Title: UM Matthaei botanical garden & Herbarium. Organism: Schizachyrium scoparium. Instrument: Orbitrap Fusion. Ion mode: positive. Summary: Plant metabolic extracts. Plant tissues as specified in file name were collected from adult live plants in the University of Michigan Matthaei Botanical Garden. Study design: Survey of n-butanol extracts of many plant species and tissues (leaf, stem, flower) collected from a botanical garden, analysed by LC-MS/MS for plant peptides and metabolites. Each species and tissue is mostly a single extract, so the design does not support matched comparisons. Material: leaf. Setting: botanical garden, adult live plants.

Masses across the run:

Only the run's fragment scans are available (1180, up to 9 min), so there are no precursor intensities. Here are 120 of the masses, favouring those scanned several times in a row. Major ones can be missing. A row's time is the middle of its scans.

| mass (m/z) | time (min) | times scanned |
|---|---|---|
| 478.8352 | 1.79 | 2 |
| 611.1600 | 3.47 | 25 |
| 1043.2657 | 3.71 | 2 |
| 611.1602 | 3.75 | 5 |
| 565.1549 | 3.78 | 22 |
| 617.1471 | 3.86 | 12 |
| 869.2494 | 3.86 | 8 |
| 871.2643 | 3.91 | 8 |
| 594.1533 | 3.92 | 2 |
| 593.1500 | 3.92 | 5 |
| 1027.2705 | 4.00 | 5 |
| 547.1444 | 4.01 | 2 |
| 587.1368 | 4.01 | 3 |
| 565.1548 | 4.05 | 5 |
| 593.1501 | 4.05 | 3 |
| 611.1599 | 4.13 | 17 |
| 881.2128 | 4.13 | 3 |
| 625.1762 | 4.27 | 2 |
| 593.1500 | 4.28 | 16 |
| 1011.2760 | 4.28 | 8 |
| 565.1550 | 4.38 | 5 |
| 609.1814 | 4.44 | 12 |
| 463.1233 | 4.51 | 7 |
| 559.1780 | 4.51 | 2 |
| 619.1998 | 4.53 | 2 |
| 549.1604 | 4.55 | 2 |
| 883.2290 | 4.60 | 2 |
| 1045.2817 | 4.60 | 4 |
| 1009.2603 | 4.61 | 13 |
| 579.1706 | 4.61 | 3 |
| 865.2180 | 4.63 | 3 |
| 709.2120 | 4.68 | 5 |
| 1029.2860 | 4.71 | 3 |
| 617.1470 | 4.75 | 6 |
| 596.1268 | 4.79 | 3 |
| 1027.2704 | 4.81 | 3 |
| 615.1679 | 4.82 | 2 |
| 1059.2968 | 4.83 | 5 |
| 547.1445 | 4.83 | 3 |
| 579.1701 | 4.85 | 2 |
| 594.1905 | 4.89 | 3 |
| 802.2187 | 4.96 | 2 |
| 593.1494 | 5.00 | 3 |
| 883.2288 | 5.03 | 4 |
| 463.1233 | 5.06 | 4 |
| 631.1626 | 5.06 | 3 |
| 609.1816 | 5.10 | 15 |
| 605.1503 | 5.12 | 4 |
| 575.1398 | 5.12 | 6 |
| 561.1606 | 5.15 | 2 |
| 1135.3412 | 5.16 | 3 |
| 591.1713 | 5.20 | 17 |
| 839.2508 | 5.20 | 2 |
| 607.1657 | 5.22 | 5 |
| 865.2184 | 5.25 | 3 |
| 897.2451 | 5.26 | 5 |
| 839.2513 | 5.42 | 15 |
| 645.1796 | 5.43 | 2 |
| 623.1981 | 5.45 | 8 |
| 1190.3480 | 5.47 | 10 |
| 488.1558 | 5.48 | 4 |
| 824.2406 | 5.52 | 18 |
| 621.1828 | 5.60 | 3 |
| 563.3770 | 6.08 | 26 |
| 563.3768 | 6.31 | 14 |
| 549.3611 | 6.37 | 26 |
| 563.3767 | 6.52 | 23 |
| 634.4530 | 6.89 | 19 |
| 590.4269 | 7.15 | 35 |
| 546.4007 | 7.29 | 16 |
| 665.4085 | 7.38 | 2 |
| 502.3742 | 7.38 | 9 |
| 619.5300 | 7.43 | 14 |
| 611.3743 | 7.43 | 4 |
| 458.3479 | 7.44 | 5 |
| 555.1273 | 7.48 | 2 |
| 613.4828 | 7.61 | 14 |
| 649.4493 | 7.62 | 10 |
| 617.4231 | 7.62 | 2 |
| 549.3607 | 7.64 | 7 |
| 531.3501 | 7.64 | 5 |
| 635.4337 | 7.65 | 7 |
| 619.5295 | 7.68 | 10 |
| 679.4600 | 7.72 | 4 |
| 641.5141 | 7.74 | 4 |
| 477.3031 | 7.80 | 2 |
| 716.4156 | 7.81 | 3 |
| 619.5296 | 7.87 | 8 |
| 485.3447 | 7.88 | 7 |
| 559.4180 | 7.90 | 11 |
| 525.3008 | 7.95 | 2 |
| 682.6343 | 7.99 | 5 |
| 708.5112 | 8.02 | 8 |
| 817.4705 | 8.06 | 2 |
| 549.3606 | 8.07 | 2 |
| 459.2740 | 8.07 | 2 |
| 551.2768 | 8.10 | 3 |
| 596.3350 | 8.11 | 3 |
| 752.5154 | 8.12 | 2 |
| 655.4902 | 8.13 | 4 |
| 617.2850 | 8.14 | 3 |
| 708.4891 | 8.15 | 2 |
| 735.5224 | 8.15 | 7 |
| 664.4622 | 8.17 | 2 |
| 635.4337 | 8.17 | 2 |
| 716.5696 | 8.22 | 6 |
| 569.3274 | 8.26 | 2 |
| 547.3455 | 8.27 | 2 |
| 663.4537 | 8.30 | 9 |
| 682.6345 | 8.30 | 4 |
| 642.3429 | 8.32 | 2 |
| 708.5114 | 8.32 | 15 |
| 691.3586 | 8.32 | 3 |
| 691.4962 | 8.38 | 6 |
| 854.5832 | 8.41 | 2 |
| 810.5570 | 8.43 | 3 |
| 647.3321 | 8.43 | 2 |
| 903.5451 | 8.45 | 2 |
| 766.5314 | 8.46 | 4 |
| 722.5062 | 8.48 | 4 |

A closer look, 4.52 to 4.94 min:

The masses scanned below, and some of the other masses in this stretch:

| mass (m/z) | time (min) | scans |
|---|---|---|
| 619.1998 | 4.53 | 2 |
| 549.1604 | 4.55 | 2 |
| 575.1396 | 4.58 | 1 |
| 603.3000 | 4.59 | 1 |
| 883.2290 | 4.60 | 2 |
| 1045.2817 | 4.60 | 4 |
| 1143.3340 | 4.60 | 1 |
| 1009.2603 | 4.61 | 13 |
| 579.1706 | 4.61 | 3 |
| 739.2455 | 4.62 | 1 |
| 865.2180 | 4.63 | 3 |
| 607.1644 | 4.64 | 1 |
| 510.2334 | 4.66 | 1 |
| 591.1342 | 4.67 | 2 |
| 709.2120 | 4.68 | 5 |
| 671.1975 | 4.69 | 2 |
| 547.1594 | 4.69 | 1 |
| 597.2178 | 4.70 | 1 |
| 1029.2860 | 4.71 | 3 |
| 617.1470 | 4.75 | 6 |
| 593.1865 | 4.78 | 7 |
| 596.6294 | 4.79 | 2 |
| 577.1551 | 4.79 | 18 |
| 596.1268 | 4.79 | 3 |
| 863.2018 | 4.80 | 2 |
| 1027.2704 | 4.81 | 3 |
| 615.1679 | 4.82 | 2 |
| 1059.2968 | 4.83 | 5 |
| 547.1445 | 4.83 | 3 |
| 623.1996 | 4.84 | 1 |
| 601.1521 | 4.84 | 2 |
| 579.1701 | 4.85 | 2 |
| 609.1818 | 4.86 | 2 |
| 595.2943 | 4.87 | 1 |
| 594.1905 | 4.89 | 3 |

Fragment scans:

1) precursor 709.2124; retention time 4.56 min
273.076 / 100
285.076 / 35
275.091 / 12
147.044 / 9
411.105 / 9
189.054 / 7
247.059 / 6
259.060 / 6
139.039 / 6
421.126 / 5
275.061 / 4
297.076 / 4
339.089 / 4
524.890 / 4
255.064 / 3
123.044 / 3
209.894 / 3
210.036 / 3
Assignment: Ion C36H37O15+, likely [M+H]+ of C36H36O15; structure open. Confidence 0.98. Class: Flavonoids.
Peak formulas, by exact mass: m/z 139.039 C7H7O3+ | m/z 147.044 C9H7O2+ | m/z 189.054 C11H9O3+ | m/z 247.059 C13H11O5+ | m/z 259.060 C14H11O5+ | m/z 273.076 C15H13O5+ | m/z 275.061 C7H15O11+ | m/z 275.091 C15H15O5+ | m/z 285.076 C16H13O5+ | m/z 297.076 C17H13O5+
Candidates for C36H36O15 [M+H]+, with the chance of each: OCC1OC(Oc2cc(O)cc3c2C(c2c(O)cc(O)c4c2OC(c2ccc(O)c(O)c2)CC4)CC(c2ccc(O)c(O)c2)O3)C(O)C(O)C1O (in silico): 0.12 | none of these: 0.88

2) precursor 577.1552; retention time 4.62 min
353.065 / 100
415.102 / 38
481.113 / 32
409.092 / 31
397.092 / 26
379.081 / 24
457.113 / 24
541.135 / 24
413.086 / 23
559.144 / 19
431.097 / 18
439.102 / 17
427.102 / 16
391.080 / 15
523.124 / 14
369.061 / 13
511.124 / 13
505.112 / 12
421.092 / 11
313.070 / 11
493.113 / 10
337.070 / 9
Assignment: Ion C27H29O14+, likely [M+H]+ of C27H28O14; structure open. Confidence 0.79.
Peak formulas, by exact mass: m/z 313.070 C17H13O6+ | m/z 337.070 C19H13O6+ | m/z 353.065 C19H13O7+ | m/z 369.061 C19H13O8+ | m/z 379.081 C21H15O7+ | m/z 397.092 C21H17O8+ | m/z 409.092 C22H17O8+ | m/z 413.086 C21H17O9+ | m/z 415.102 C21H19O9+ | m/z 427.102 C22H19O9+ | m/z 431.097 C21H19O10+ | m/z 439.102 C23H19O9+ | m/z 457.113 C23H21O10+ | m/z 481.113 C25H21O10+ | m/z 493.113 C26H21O10+ | m/z 505.112 C27H21O10+ | m/z 511.124 C26H23O11+ | m/z 523.124 C27H23O11+ (3 H2O lost) | m/z 541.135 C27H25O12+ (2 H2O lost) | m/z 559.144 C27H27O13+ (H2O lost)

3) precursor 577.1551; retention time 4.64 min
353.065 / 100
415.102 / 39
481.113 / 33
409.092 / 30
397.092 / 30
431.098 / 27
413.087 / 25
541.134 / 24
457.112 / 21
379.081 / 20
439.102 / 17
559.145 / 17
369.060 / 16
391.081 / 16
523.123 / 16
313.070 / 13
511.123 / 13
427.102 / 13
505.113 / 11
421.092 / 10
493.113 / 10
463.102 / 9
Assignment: Ion C27H29O14+, likely [M+H]+ of C27H28O14; structure open. Confidence 0.79.
Peak formulas, by exact mass: m/z 313.070 C17H13O6+ | m/z 353.065 C19H13O7+ | m/z 369.060 C19H13O8+ | m/z 379.081 C21H15O7+ | m/z 397.092 C21H17O8+ | m/z 409.092 C22H17O8+ | m/z 413.087 C21H17O9+ | m/z 415.102 C21H19O9+ | m/z 427.102 C22H19O9+ | m/z 431.098 C21H19O10+ | m/z 439.102 C23H19O9+ | m/z 457.112 C23H21O10+ | m/z 463.102 C25H19O9+ | m/z 481.113 C25H21O10+ | m/z 493.113 C26H21O10+ | m/z 505.113 C27H21O10+ | m/z 511.123 C26H23O11+ | m/z 523.123 C27H23O11+ (3 H2O lost) | m/z 541.134 C27H25O12+ (2 H2O lost) | m/z 559.145 C27H27O13+ (H2O lost)

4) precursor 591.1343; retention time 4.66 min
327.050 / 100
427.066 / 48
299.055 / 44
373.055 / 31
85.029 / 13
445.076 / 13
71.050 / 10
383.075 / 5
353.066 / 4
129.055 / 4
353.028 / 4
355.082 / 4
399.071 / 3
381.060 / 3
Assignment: Ion C27H27O15+, likely [M+H]+ of C27H26O15; structure open. Confidence 0.94.
Peak formulas, by exact mass: m/z 71.050 C4H7O+ | m/z 85.029 C4H5O2+ | m/z 129.055 C6H9O3+ | m/z 299.055 C16H11O6+ | m/z 327.050 C17H11O7+ | m/z 353.066 C19H13O7+ | m/z 355.082 C19H15O7+ | m/z 373.055 C18H13O9+ | m/z 383.075 C20H15O8+ | m/z 427.066 C21H15O10+ | m/z 445.076 C21H17O11+

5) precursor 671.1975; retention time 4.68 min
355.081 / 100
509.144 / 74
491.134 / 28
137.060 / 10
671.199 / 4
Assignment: Composition C33H35O15+; not identified further. Confidence 1.00.
Peak formulas, by exact mass: m/z 137.060 C8H9O2+ | m/z 355.081 C19H15O7+ | m/z 491.134 C27H23O9+ | m/z 509.144 C27H25O10+ | m/z 671.199 precursor

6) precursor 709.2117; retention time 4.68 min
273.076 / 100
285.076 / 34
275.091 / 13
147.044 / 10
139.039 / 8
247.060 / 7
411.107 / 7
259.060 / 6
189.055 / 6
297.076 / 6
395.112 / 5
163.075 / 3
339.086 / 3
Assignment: Ion C36H37O15+, likely [M+H]+ of C36H36O15; structure open. Confidence 0.99. Class: Flavonoids.
Peak formulas, by exact mass: m/z 139.039 C7H7O3+ | m/z 147.044 C9H7O2+ | m/z 189.055 C11H9O3+ | m/z 247.060 C13H11O5+ | m/z 259.060 C14H11O5+ | m/z 273.076 C15H13O5+ | m/z 275.091 C15H15O5+ | m/z 285.076 C16H13O5+ | m/z 297.076 C17H13O5+ | m/z 395.112 C22H19O7+ | m/z 411.107 C22H19O8+
Candidates for C36H36O15 [M+H]+, with the chance of each: OCC1OC(Oc2cc(O)cc3c2C(c2c(O)cc(O)c4c2OC(c2ccc(O)c(O)c2)CC4)CC(c2ccc(O)c(O)c2)O3)C(O)C(O)C1O (in silico): 0.12 | none of these: 0.88

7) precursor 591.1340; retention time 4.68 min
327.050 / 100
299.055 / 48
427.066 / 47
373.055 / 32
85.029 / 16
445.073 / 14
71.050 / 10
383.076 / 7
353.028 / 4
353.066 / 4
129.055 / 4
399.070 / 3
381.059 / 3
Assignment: Ion C27H27O15+, likely [M+H]+ of C27H26O15; structure open. Confidence 0.94.
Peak formulas, by exact mass: m/z 71.050 C4H7O+ | m/z 85.029 C4H5O2+ | m/z 299.055 C16H11O6+ | m/z 327.050 C17H11O7+ | m/z 353.066 C19H13O7+ | m/z 373.055 C18H13O9+ | m/z 383.076 C20H15O8+ | m/z 427.066 C21H15O10+

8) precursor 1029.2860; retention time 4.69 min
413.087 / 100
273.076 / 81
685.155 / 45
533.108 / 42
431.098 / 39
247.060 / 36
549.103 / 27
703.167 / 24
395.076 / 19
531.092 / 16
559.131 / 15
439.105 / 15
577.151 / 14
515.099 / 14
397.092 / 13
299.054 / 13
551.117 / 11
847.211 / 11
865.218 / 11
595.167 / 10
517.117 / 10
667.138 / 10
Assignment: Tentative composition C48H53O25+. Confidence 0.59.
Peak formulas, by exact mass: m/z 247.060 C13H11O5+ | m/z 273.076 C15H13O5+ | m/z 299.054 C16H11O6+ | m/z 395.076 C21H15O8+ | m/z 397.092 C21H17O8+ | m/z 413.087 C21H17O9+ | m/z 431.098 C21H19O10+ | m/z 439.105 C23H19O9+ | m/z 515.099 C28H19O10+ | m/z 517.117 C21H25O15+ | m/z 577.151 C34H25O9+ | m/z 595.167 C27H31O15+ | m/z 667.138 C25H31O21+ | m/z 685.155 C36H29O14+ | m/z 703.167 C36H31O15+ | m/z 865.218 C42H41O20+

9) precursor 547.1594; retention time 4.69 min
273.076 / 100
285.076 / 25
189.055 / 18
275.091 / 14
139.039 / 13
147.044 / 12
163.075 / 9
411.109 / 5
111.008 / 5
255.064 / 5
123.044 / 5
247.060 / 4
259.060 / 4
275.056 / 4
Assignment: Tentatively Oc1cc(O)c2c(c1)OC(c1ccc(O)c(O)c1)CC2c1c(O)cc(O)c2c1OC(c1ccc(O)c(O)c1)CC2 or a related isomer (C30H26O10, [M+H]+). Confidence 0.51. Class: Flavonoids.
Peak formulas, by exact mass: m/z 111.008 C5H3O3+ | m/z 123.044 C7H7O2+ | m/z 139.039 C7H7O3+ | m/z 147.044 C9H7O2+ | m/z 163.075 C10H11O2+ | m/z 189.055 C11H9O3+ | m/z 247.060 C13H11O5+ | m/z 255.064 C15H11O4+ | m/z 273.076 C15H13O5+ | m/z 275.091 C15H15O5+ | m/z 285.076 C16H13O5+ | m/z 411.109 C22H19O8+
Candidates for C30H26O10 [M+H]+, with the chance of each: Oc1cc(O)c2c(c1)OC(c1ccc(O)c(O)c1)CC2c1c(O)cc(O)c2c1OC(c1ccc(O)c(O)c1)CC2: 0.35 | none of these: 0.65

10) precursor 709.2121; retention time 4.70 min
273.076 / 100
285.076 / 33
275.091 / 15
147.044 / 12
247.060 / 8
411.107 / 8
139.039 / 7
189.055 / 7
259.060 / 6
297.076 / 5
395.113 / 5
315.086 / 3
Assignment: Ion C36H37O15+, likely [M+H]+ of C36H36O15; structure open. Confidence 0.99. Class: Flavonoids.
Peak formulas, by exact mass: m/z 139.039 C7H7O3+ | m/z 147.044 C9H7O2+ | m/z 189.055 C11H9O3+ | m/z 247.060 C13H11O5+ | m/z 259.060 C14H11O5+ | m/z 273.076 C15H13O5+ | m/z 275.091 C15H15O5+ | m/z 285.076 C16H13O5+ | m/z 297.076 C17H13O5+ | m/z 395.113 C22H19O7+ | m/z 411.107 C22H19O8+
Candidates for C36H36O15 [M+H]+, with the chance of each: OCC1OC(Oc2cc(O)cc3c2C(c2c(O)cc(O)c4c2OC(c2ccc(O)c(O)c2)CC4)CC(c2ccc(O)c(O)c2)O3)C(O)C(O)C1O (in silico): 0.12 | none of these: 0.88

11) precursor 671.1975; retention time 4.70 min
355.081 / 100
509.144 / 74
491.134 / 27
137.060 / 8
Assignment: Composition C33H35O15+; not identified further. Confidence 1.00.
Peak formulas, by exact mass: m/z 137.060 C8H9O2+ | m/z 355.081 C19H15O7+ | m/z 491.134 C27H23O9+ | m/z 509.144 C27H25O10+

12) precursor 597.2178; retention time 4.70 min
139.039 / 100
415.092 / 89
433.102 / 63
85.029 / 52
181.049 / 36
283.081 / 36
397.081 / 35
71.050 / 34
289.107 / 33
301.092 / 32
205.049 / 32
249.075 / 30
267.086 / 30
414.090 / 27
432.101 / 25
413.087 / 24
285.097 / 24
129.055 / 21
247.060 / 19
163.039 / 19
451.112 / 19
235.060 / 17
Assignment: Tentatively COc1ccc(C2CCc3c(O)cc(OC4OC(COC5OC(C)C(O)C(O)C5O)C(O)C(O)C4O)cc3O2)cc1O or a related isomer (C28H36O14, [M+H]+). Confidence 0.50. Class: Flavonoids.
Peak formulas, by exact mass: m/z 71.050 C4H7O+ | m/z 85.029 C4H5O2+ | m/z 129.055 C6H9O3+ | m/z 139.039 C7H7O3+ | m/z 163.039 C9H7O3+ | m/z 181.049 C9H9O4+ | m/z 205.049 C11H9O4+ | m/z 235.060 C12H11O5+ | m/z 247.060 C13H11O5+ | m/z 249.075 C13H13O5+ | m/z 267.086 C13H15O6+ | m/z 283.081 C13H15O7+ | m/z 285.097 C13H17O7+ | m/z 289.107 C16H17O5+ | m/z 301.092 C13H17O8+
Candidates for C28H36O14 [M+H]+, with the chance of each: COc1ccc(C2CCc3c(O)cc(OC4OC(COC5OC(C)C(O)C(O)C5O)C(O)C(O)C4O)cc3O2)cc1O: 0.18 | none of these: 0.82

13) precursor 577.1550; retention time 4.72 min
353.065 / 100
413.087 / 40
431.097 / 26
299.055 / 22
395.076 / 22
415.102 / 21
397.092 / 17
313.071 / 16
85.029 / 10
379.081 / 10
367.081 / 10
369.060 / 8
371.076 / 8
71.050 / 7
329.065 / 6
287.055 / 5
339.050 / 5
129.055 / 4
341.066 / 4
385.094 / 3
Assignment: Composition C27H29O14+; not identified further. Confidence 1.00. Class: Flavonoids.
Peak formulas, by exact mass: m/z 71.050 C4H7O+ | m/z 85.029 C4H5O2+ | m/z 287.055 C15H11O6+ | m/z 299.055 C16H11O6+ | m/z 313.071 C17H13O6+ | m/z 329.065 C17H13O7+ | m/z 339.050 C18H11O7+ | m/z 353.065 C19H13O7+ | m/z 367.081 C20H15O7+ | m/z 369.060 C19H13O8+ | m/z 371.076 C19H15O8+ | m/z 379.081 C21H15O7+ | m/z 395.076 C21H15O8+ | m/z 397.092 C21H17O8+ | m/z 413.087 C21H17O9+ | m/z 415.102 C21H19O9+ | m/z 431.097 C21H19O10+

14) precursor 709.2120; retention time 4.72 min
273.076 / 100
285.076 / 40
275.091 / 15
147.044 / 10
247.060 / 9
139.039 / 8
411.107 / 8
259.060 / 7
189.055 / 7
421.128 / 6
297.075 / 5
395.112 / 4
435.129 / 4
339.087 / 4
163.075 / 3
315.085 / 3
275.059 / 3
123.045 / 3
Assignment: Ion C36H37O15+, likely [M+H]+ of C36H36O15; structure open. Confidence 0.98. Class: Flavonoids.
Peak formulas, by exact mass: m/z 139.039 C7H7O3+ | m/z 147.044 C9H7O2+ | m/z 189.055 C11H9O3+ | m/z 247.060 C13H11O5+ | m/z 259.060 C14H11O5+ | m/z 273.076 C15H13O5+ | m/z 275.091 C15H15O5+ | m/z 285.076 C16H13O5+ | m/z 297.075 C17H13O5+ | m/z 339.087 C19H15O6+ | m/z 395.112 C22H19O7+ | m/z 411.107 C22H19O8+ | m/z 421.128 C24H21O7+ | m/z 435.129 C21H23O10+
Candidates for C36H36O15 [M+H]+, with the chance of each: OCC1OC(Oc2cc(O)cc3c2C(c2c(O)cc(O)c4c2OC(c2ccc(O)c(O)c2)CC4)CC(c2ccc(O)c(O)c2)O3)C(O)C(O)C1O (in silico): 0.12 | none of these: 0.88

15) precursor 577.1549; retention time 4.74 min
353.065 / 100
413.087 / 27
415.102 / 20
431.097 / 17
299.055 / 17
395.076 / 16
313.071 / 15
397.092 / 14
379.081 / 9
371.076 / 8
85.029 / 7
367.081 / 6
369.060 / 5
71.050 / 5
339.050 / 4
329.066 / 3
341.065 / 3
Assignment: Composition C27H29O14+; not identified further. Confidence 1.00.
Peak formulas, by exact mass: m/z 71.050 C4H7O+ | m/z 85.029 C4H5O2+ | m/z 299.055 C16H11O6+ | m/z 313.071 C17H13O6+ | m/z 353.065 C19H13O7+ | m/z 367.081 C20H15O7+ | m/z 369.060 C19H13O8+ | m/z 371.076 C19H15O8+ | m/z 379.081 C21H15O7+ | m/z 395.076 C21H15O8+ | m/z 397.092 C21H17O8+ | m/z 413.087 C21H17O9+ | m/z 415.102 C21H19O9+ | m/z 431.097 C21H19O10+

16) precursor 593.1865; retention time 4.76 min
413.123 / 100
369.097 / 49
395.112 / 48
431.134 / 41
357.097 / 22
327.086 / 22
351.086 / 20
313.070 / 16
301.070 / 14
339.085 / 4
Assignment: Composition C28H33O14+; not identified further. Confidence 1.00. Class: Flavonoids.
Peak formulas, by exact mass: m/z 301.070 C16H13O6+ | m/z 313.070 C17H13O6+ | m/z 327.086 C18H15O6+ | m/z 339.085 C19H15O6+ | m/z 351.086 C20H15O6+ | m/z 357.097 C19H17O7+ | m/z 369.097 C20H17O7+ | m/z 395.112 C22H19O7+ | m/z 413.123 C22H21O8+ | m/z 431.134 C22H23O9+

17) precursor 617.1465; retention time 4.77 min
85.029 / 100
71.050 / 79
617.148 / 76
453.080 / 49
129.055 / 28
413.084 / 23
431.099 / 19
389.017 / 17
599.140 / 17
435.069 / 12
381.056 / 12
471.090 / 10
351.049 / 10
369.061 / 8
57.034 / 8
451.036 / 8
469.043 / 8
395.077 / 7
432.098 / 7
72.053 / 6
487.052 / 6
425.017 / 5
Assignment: Ion C27H30NaO15+, likely [M+Na]+ of C27H30O15; structure open. Confidence 0.95.
Peak formulas, by exact mass: m/z 57.034 C3H5O+ | m/z 71.050 C4H7O+ | m/z 85.029 C4H5O2+ | m/z 129.055 C6H9O3+ | m/z 369.061 C19H13O8+ | m/z 395.077 C21H15O8+ | m/z 413.084 C19H18NaO9+ | m/z 431.099 C21H19O10+ | m/z 435.069 C21H16NaO9+ | m/z 453.080 C21H18NaO10+ | m/z 471.090 C21H20NaO11+ | m/z 599.140 C27H28NaO14+ (H2O lost) | m/z 617.148 precursor
Candidates for C27H30O15 [M+Na]+, with the chance of each: CC1OC(OC2C(c3c(O)cc(O)c4c(=O)c(O)c(-c5ccc(O)cc5)oc34)OC(CO)C(O)C2O)C(O)C(O)C1O: 0.07 | 2''-O-rhamnosylisoorietin, CC1OC(OC2C(c3c(O)cc4oc(-c5ccc(O)c(O)c5)cc(=O)c4c3O)OC(CO)C(O)C2O)C(O)C(O)C1O: 0.05 | Orientin 2''-O-rhamnoside, CC1OC(OC2C(c3c(O)cc(O)c4c(=O)cc(-c5ccc(O)c(O)c5)oc34)OC(CO)C(O)C2O)C(O)C(O)C1O: 0.05 | none of these: 0.83

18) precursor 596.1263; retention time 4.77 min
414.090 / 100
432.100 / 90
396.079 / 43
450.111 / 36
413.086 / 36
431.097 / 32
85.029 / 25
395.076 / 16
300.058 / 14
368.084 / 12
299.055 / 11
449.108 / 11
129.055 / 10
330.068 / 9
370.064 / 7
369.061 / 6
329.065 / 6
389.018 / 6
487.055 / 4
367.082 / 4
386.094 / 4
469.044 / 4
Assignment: Small ions: 129.055 C6H9O3+, 85.029 C4H5O2+.

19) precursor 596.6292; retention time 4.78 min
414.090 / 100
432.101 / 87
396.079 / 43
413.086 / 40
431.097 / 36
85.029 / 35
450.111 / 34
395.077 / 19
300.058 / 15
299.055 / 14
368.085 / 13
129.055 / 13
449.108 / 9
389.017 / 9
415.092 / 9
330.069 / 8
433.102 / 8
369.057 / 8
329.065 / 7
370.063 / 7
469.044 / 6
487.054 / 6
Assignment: Small ions: 129.055 C6H9O3+, 85.029 C4H5O2+.

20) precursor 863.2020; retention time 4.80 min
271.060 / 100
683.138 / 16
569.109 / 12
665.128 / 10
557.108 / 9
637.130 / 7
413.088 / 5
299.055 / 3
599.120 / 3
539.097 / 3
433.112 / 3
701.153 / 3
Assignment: Tentative composition C42H39O20+. Confidence 0.51.
Peak formulas, by exact mass: m/z 271.060 C15H11O5+ | m/z 413.088 C21H17O9+ | m/z 557.108 C30H21O11+ | m/z 569.109 C31H21O11+ | m/z 665.128 C36H25O13+ | m/z 683.138 C36H27O14+

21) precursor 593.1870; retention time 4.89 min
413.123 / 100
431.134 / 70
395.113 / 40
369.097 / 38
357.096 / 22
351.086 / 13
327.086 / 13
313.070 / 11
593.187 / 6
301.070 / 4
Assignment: Composition C28H33O14+; not identified further. Confidence 1.00. Class: Flavonoids.
Peak formulas, by exact mass: m/z 301.070 C16H13O6+ | m/z 313.070 C17H13O6+ | m/z 327.086 C18H15O6+ | m/z 351.086 C20H15O6+ | m/z 357.096 C19H17O7+ | m/z 369.097 C20H17O7+ | m/z 395.113 C22H19O7+ | m/z 413.123 C22H21O8+ | m/z 431.134 C22H23O9+ | m/z 593.187 precursor

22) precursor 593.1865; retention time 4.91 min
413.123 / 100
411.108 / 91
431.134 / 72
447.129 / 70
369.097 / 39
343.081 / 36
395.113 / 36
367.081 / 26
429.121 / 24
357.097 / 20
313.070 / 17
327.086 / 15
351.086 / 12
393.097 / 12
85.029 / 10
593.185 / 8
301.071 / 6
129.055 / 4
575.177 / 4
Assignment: Ion C28H33O14+, likely [M+H]+ of C28H32O14; structure open. Confidence 0.92.
Peak formulas, by exact mass: m/z 85.029 C4H5O2+ | m/z 301.071 C16H13O6+ | m/z 313.070 C17H13O6+ | m/z 327.086 C18H15O6+ | m/z 343.081 C18H15O7+ | m/z 351.086 C20H15O6+ | m/z 357.097 C19H17O7+ | m/z 367.081 C20H15O7+ | m/z 369.097 C20H17O7+ | m/z 395.113 C22H19O7+ | m/z 411.108 C22H19O8+ | m/z 413.123 C22H21O8+ | m/z 431.134 C22H23O9+ | m/z 447.129 C22H23O10+ | m/z 593.185 precursor
Candidates for C28H32O14 [M+H]+, with the chance of each: COc1cc(-c2cc(=O)c3c(O)c(C4CC(O)C(O)C(C)O4)c(OC4OC(CO)C(O)C(O)C4O)cc3o2)ccc1O: 0.18 | Torosaflavone B 3'-O-glucopyranoside, COc1ccc(-c2cc(=O)c3c(O)c(C4CC(O)C(O)C(C)O4)c(O)cc3o2)cc1OC1OC(CO)C(O)C(O)C1O: 0.05 | none of these: 0.77

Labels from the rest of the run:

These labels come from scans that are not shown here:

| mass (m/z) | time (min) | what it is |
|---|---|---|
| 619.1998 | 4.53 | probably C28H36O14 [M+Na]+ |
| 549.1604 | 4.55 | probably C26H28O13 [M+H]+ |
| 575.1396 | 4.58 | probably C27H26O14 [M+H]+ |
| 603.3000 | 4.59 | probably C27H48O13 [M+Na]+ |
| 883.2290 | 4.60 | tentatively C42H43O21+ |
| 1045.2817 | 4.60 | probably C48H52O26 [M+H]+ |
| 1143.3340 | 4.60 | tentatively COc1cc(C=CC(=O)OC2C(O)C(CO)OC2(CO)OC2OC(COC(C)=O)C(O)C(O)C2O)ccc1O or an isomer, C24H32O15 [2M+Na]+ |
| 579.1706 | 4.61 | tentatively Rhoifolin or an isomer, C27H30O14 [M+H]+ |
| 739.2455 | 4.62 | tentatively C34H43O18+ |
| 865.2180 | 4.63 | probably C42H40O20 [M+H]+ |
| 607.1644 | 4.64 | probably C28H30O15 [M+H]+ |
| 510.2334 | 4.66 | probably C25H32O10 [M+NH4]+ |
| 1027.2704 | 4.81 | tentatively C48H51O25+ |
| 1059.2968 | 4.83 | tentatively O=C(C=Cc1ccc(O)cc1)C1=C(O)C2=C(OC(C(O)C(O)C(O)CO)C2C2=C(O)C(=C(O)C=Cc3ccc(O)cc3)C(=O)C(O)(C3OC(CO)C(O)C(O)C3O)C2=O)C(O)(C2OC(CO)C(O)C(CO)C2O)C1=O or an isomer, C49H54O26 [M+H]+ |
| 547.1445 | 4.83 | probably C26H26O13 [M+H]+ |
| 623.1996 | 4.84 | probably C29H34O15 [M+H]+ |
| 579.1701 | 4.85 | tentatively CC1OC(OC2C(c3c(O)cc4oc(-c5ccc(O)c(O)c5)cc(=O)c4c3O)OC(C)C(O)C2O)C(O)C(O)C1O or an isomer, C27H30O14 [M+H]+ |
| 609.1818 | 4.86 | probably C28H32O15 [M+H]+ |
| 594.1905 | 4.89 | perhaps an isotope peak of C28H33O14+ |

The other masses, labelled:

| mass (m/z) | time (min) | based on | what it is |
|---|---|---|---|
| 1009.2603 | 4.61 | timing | probably [M+H-2H2O]+ of the molecule that gives 1045.2817 (C48H52O26) |
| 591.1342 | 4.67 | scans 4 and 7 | probably C27H26O15 [M+H]+ |
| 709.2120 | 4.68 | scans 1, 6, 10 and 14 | probably C36H36O15 [M+H]+ |
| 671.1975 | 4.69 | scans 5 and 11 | C33H35O15+ |
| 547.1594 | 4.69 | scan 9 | tentatively Oc1cc(O)c2c(c1)OC(c1ccc(O)c(O)c1)CC2c1c(O)cc(O)c2c1OC(c1ccc(O)c(O)c1)CC2 or an isomer, C30H26O10 [M+H]+ |
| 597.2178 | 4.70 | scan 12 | tentatively COc1ccc(C2CCc3c(O)cc(OC4OC(COC5OC(C)C(O)C(O)C5O)C(O)C(O)C4O)cc3O2)cc1O or an isomer, C28H36O14 [M+H]+ |
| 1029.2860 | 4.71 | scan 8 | tentatively C48H53O25+ |
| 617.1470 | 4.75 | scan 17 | probably C27H30O15 [M+Na]+ |
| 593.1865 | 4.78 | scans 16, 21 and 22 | probably C28H32O14 [M+H]+ |
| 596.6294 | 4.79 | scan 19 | no label |
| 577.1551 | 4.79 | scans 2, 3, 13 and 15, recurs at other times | probably C27H28O14 [M+H]+ (perhaps background, or a peak's tail) |
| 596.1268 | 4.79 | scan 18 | no label |
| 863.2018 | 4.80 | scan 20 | tentatively C42H39O20+ |
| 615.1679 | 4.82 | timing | probably [M+Na]+ of the molecule that gives 593.1865 (C28H32O14) |
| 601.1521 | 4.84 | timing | probably [M+Na]+ of the molecule that gives 579.1701 (C27H30O14) |
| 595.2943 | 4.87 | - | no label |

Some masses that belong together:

- At 4.60 min, 2 masses probably come from one molecule, C48H52O26: 1045.2817 [M+H]+ and 1009.2603 [M+H-2H2O]+.
- At 4.78 min, 2 masses probably come from one molecule, C28H32O14: 593.1865 [M+H]+ and 615.1679 [M+Na]+.
- At 4.85 min, 2 masses probably come from one molecule, tentatively CC1OC(OC2C(c3c(O)cc4oc(-c5ccc(O)c(O)c5)cc(=O)c4c3O)OC(C)C(O)C2O)C(O)C(O)C1O or an isomer (C27H30O14): 579.1701 [M+H]+ and 601.1521 [M+Na]+.